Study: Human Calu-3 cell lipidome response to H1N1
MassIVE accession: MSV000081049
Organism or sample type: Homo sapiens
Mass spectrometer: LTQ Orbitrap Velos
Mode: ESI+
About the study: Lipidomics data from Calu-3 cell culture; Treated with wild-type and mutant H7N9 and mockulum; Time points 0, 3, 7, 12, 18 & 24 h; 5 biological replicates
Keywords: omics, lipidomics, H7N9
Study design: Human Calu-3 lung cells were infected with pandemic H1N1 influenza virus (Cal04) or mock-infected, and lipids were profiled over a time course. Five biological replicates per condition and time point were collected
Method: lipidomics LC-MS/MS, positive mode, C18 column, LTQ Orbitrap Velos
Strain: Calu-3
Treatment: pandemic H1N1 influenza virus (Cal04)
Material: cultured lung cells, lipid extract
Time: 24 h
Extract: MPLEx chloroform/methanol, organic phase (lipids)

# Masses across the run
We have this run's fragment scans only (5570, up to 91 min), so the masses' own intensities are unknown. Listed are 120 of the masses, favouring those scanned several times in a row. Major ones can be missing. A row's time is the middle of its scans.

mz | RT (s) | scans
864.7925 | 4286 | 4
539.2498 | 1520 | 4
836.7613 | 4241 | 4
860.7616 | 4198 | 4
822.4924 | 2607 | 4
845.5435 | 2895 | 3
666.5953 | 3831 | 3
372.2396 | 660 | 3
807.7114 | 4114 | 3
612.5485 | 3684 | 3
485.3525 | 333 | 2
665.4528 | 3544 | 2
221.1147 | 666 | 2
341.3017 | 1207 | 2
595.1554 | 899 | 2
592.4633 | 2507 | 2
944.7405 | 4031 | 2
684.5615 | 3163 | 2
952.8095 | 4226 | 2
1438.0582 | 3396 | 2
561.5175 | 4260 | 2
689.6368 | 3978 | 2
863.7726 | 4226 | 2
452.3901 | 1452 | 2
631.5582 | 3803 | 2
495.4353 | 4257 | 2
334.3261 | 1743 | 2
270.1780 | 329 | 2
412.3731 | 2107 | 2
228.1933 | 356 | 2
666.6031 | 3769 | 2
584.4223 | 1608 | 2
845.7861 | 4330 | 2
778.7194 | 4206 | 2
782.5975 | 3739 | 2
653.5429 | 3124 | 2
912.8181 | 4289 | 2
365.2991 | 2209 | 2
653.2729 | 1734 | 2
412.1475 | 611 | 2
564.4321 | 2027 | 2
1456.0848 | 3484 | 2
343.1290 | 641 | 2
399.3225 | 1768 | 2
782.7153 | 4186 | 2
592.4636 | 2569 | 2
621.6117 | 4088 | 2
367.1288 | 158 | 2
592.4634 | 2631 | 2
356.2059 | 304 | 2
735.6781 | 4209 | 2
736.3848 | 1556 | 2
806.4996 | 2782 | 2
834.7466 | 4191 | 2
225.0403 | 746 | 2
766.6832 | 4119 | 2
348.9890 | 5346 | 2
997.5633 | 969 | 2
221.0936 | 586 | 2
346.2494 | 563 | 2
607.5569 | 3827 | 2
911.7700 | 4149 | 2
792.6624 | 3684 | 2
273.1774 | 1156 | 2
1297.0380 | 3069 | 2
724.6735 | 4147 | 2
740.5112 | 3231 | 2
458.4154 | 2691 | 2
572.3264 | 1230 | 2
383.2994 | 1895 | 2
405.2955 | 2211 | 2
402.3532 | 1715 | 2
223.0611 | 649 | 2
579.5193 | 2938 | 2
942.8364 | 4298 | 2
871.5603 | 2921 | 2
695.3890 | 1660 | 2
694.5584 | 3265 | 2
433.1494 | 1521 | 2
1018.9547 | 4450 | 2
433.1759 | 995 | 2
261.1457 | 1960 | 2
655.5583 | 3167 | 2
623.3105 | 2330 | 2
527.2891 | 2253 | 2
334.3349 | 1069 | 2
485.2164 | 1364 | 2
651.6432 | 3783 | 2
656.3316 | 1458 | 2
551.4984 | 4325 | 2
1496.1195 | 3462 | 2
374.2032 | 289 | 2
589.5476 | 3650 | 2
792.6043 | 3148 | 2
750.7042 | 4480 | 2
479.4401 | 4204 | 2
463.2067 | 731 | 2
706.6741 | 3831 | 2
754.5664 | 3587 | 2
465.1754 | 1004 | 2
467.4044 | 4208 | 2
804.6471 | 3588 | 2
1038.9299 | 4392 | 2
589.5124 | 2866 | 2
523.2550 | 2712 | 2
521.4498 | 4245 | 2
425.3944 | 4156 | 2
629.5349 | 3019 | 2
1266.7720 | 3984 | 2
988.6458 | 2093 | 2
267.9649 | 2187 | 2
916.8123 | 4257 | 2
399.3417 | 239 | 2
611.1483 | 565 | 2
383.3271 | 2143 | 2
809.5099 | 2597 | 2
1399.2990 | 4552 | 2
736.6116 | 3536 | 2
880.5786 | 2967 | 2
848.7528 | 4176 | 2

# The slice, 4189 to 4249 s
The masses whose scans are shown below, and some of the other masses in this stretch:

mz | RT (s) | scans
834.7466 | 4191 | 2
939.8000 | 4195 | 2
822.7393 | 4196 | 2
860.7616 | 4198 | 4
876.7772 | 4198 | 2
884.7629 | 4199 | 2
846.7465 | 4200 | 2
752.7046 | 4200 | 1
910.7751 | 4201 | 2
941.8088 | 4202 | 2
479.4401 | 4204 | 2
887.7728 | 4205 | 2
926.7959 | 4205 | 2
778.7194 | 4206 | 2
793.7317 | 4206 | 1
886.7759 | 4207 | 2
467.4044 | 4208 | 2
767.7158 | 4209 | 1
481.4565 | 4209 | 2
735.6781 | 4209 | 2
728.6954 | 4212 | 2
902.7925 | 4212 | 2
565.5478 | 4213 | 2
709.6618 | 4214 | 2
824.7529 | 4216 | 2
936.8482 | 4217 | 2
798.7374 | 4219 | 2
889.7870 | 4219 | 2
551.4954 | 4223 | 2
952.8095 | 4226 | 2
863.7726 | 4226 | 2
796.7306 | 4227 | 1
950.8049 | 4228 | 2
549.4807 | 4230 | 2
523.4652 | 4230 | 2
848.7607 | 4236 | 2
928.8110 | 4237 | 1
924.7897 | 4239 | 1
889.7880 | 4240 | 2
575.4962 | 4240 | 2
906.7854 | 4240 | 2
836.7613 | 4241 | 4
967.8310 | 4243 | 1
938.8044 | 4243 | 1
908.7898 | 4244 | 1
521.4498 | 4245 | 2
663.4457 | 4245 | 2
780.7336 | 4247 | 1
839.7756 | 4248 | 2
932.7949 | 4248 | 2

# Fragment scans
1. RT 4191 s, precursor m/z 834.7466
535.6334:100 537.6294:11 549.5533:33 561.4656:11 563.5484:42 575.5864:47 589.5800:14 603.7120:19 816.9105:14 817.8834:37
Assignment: Best ion formula, uncertain: C52H100NO6+.

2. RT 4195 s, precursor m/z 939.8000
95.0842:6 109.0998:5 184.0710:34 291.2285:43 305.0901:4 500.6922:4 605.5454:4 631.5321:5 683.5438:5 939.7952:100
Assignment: Small ions: 109.0998 C8H13+, 95.0842 C7H11+. No formula scored well. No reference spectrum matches.

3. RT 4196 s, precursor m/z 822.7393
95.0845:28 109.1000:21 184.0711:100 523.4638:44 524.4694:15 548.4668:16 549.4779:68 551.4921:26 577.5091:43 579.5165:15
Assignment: Small ions: 109.1000 C8H13+, 95.0845 C7H11+. No formula scored well. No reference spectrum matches.

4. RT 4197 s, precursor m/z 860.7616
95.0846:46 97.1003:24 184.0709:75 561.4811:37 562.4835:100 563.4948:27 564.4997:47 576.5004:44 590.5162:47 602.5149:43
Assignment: Small ions: 97.1003 C7H13+, 95.0846 C7H11+. No formula scored well. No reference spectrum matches.

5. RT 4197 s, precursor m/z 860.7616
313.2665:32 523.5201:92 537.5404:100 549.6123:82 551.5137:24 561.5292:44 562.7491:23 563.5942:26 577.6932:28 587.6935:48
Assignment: Best ion formula, uncertain: C54H102NO6+.

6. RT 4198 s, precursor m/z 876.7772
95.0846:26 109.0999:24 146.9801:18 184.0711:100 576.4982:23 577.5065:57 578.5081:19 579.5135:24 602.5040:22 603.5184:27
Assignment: Small ions: 109.0999 C8H13+, 95.0846 C7H11+. No formula scored well. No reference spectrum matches.

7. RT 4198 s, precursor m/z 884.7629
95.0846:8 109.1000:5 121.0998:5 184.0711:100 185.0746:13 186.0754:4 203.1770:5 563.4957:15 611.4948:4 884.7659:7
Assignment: Small ions: 109.1000 C8H13+, 95.0846 C7H11+. No formula scored well. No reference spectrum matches.

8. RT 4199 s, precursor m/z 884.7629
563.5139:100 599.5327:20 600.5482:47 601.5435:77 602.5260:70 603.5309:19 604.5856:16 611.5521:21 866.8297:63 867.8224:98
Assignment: Best ion formula, uncertain: C56H102NO6+.

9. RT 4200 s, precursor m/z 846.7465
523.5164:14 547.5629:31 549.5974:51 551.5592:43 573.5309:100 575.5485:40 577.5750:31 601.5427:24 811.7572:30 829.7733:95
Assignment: Best ion formula, uncertain: C53H100NO6+.

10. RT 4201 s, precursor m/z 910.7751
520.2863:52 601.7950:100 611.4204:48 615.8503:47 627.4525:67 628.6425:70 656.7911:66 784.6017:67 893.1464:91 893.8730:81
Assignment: Ion formula C58H104NO6+; adduct and structure open. This scan alone may not settle the call.

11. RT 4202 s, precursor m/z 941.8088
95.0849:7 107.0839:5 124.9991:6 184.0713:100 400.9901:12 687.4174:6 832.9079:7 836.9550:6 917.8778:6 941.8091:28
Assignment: Small ions: 107.0839 C8H11+, 95.0849 C7H11+. No formula scored well. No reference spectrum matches.

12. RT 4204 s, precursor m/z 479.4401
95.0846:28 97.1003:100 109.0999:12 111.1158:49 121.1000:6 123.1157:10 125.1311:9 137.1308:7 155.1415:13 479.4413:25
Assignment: Best ion formula, uncertain: C31H59O3+. Estimated probability 0.82.
Fragment ions:
  479.4413 C31H59O3+ (precursor)
  155.1415 C10H19O+
  137.1308 C10H17+
  125.1311 C9H17+
  123.1157 C9H15+
  121.1000 C9H13+
  111.1158 C8H15+
  109.0999 C8H13+
  97.1003 C7H13+
  95.0846 C7H11+

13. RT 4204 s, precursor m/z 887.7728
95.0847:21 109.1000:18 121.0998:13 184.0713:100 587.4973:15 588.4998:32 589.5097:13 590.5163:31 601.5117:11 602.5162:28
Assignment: Small ions: 121.0998 C9H13+, 109.1000 C8H13+, 95.0847 C7H11+. No formula scored well. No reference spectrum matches.

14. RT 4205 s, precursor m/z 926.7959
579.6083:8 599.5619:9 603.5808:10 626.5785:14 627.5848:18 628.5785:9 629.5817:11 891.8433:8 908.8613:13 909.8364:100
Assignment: Ion formula C59H106NO6+; adduct and structure open. The selected precursor is its M+2 isotope peak.

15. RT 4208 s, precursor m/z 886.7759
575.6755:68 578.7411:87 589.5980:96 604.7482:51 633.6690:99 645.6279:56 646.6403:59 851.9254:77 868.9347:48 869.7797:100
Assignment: Ion formula C56H104NO6+; adduct and structure open. This scan alone may not settle the call.

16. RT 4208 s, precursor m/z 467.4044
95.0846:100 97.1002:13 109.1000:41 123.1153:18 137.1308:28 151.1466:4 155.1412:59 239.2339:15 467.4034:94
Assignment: Best ion formula, uncertain: C29H55O4+.
Fragment ions:
  467.4034 C29H55O4+ (precursor)
  239.2339 C16H31O+
  155.1412 C10H19O+
  137.1308 C10H17+
  123.1153 C9H15+
  109.1000 C8H13+
  97.1002 C7H13+
  95.0846 C7H11+

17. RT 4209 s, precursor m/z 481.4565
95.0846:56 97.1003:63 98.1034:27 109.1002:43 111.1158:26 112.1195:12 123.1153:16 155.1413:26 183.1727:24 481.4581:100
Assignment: Tentative formulas, best first: C31H61O3+ 0.80. If right, neutral C31H60O3, [M+H]+. If C31H61O3+: peaks explained: 183.1727 C12H23O+, 155.1413 C10H19O+, 123.1153 C9H15+, 111.1158 C8H15+, 109.1002 C8H13+, 97.1003 C7H13+, 95.0846 C7H11+. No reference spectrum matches.

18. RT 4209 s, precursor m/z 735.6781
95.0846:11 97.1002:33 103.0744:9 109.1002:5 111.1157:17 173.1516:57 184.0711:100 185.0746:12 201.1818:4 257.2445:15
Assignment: Small ions: 173.1516 C10H21O2+, 111.1157 C8H15+, 109.1002 C8H13+, 103.0744 C5H11O2+, 97.1002 C7H13+, 95.0846 C7H11+. No formula scored well. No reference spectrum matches.

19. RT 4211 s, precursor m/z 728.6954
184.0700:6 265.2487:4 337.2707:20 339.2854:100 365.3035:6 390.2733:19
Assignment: Tentative formulas, best first: C50H91NNa+ 0.26. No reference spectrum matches.

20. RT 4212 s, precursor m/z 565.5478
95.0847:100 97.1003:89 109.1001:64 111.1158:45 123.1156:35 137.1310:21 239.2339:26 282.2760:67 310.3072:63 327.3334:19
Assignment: Small ions: 137.1310 C10H17+, 123.1156 C9H15+, 111.1158 C8H15+, 109.1001 C8H13+, 97.1003 C7H13+, 95.0847 C7H11+. No formula scored well. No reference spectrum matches.

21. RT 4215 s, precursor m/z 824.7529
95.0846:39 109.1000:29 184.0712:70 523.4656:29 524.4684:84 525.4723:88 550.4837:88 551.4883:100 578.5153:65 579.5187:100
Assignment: Small ions: 109.1000 C8H13+, 95.0846 C7H11+. No formula scored well. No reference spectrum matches.

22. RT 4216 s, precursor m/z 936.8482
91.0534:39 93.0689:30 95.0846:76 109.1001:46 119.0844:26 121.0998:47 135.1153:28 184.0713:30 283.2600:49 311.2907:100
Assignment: Small ions: 135.1153 C10H15+, 121.0998 C9H13+, 119.0844 C9H11+, 109.1001 C8H13+, 95.0846 C7H11+, 93.0689 C7H9+, 91.0534 C7H7+. No formula scored well. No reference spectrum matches.

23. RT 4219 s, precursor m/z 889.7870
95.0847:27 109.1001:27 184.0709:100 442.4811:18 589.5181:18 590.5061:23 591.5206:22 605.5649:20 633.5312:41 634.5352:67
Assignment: Small ions: 109.1001 C8H13+, 95.0847 C7H11+. No formula scored well. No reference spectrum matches.

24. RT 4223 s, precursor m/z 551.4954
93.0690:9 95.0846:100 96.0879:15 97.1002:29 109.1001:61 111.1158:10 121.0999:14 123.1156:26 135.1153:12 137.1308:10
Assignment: Small ions: 137.1308 C10H17+, 135.1153 C10H15+, 123.1156 C9H15+, 121.0999 C9H13+, 111.1158 C8H15+, 109.1001 C8H13+, 97.1002 C7H13+, 95.0846 C7H11+, 93.0690 C7H9+. No formula scored well. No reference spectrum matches.

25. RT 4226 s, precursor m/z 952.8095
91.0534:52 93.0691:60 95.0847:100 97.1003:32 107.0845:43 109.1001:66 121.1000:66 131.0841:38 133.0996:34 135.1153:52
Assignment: Small ions: 135.1153 C10H15+, 133.0996 C10H13+, 131.0841 C10H11+, 121.1000 C9H13+, 109.1001 C8H13+, 107.0845 C8H11+, 97.1003 C7H13+, 95.0847 C7H11+, 93.0691 C7H9+, 91.0534 C7H7+. No formula scored well. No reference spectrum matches.

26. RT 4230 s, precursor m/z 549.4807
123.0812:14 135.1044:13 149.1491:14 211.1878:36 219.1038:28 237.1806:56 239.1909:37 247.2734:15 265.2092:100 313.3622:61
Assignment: Ion formula C35H65O4+; adduct and structure open. This scan alone may not settle the call. Much of the strong signal is not assigned to this ion.

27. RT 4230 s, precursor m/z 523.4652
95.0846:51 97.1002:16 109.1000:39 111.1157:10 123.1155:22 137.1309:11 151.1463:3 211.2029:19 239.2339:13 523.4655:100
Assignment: Best ion formula, uncertain: C33H63O4+.
Fragment ions:
  523.4655 C33H63O4+ (precursor)
  239.2339 C16H31O+
  211.2029 C14H27O+
  151.1463 C11H19+
  137.1309 C10H17+
  123.1155 C9H15+
  111.1157 C8H15+
  109.1000 C8H13+
  97.1002 C7H13+
  95.0846 C7H11+

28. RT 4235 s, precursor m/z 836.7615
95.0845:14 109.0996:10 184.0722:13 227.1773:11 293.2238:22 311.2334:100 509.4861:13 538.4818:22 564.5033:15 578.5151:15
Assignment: Best ion formula, uncertain: C52H102NO6+.
Fragment ions:
  509.4861 C33H65O3+
  311.2334 C22H31O+
  293.2238 C22H29+
  227.1773 C17H23+
  109.0996 C8H13+
  95.0845 C7H11+

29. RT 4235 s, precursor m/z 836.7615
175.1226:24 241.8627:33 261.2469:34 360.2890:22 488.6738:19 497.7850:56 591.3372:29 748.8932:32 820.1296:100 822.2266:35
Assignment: Ion formula C52H102NO6+; adduct and structure open. This scan alone may not settle the call.

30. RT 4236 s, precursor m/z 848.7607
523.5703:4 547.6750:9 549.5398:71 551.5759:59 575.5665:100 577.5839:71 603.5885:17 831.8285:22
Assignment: Best ion formula, uncertain: C53H102NO6+.

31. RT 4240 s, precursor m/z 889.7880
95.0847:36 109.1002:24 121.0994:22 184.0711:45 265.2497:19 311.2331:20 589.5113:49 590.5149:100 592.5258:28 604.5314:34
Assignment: Small ions: 121.0994 C9H13+, 109.1002 C8H13+, 95.0847 C7H11+. No formula scored well. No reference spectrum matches.

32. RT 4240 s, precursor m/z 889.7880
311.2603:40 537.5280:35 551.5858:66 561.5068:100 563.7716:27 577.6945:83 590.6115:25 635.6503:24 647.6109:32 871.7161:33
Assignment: Ion formula C55H105N2O6+; adduct and structure open. This ion alone may not settle the call.

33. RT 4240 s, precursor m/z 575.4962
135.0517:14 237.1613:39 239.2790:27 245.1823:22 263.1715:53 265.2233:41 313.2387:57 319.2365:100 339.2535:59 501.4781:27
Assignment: Ion formula C37H67O4+; adduct and structure open. This scan alone may not settle the call.

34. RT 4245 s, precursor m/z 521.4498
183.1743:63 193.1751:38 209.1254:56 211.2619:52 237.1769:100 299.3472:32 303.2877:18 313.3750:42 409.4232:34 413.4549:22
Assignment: Ion formula C33H61O4+; adduct and structure open. This scan alone may not settle the call.

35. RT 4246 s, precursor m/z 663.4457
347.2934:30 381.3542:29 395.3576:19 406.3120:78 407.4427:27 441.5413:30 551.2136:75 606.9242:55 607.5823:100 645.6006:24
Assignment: Ion formula C42H64O4P+; adduct and structure open. This scan alone may not settle the call.

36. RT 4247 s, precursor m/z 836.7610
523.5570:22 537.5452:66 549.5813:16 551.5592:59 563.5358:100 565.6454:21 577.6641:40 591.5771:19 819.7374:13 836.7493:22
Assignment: Ion formula C52H102NO6+; adduct and structure open. This scan alone may not settle the call.

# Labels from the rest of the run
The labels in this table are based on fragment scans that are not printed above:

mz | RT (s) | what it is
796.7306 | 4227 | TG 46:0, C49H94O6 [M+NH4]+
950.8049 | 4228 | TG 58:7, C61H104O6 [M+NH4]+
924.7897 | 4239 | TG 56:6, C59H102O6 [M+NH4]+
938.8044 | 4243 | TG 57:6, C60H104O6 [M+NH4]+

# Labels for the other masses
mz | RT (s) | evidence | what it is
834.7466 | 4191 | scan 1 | tentatively C52H100NO6+
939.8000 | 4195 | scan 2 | unassigned
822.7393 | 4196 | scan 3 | unassigned
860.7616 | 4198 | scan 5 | tentatively C54H102NO6+
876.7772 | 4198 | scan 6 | unassigned
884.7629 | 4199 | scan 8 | tentatively C56H102NO6+
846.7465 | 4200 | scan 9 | tentatively C53H100NO6+
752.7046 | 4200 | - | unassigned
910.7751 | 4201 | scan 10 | probably C58H104NO6+
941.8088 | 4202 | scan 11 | unassigned
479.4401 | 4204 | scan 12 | tentatively C31H59O3+
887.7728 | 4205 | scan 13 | unassigned
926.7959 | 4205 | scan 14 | perhaps an isotope peak of C59H106NO6+
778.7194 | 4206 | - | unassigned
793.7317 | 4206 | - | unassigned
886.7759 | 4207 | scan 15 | probably C56H104NO6+
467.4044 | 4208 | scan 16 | tentatively C29H55O4+
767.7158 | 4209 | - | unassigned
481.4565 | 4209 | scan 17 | unassigned
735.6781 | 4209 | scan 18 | unassigned
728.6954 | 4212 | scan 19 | unassigned
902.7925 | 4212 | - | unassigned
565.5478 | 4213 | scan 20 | unassigned
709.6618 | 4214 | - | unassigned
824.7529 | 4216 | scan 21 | unassigned
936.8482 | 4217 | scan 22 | unassigned
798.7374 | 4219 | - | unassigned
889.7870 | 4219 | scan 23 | unassigned
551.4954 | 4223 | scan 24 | unassigned
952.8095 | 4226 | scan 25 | unassigned
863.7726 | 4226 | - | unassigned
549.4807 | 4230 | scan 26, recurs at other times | probably C35H65O4+ (the spectrum may be mixed) (perhaps background, or a peak's tail)
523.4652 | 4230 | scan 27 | tentatively C33H63O4+
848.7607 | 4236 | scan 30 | tentatively C53H102NO6+
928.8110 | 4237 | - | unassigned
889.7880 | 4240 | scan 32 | probably C55H105N2O6+
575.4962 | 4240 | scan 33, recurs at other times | probably C37H67O4+ (perhaps background, or a peak's tail)
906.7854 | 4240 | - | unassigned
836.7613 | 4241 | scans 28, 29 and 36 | tentatively C52H102NO6+
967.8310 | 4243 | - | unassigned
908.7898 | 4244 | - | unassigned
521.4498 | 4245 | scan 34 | probably C33H61O4+
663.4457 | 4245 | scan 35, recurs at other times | probably C42H64O4P+ (perhaps background, or a peak's tail)
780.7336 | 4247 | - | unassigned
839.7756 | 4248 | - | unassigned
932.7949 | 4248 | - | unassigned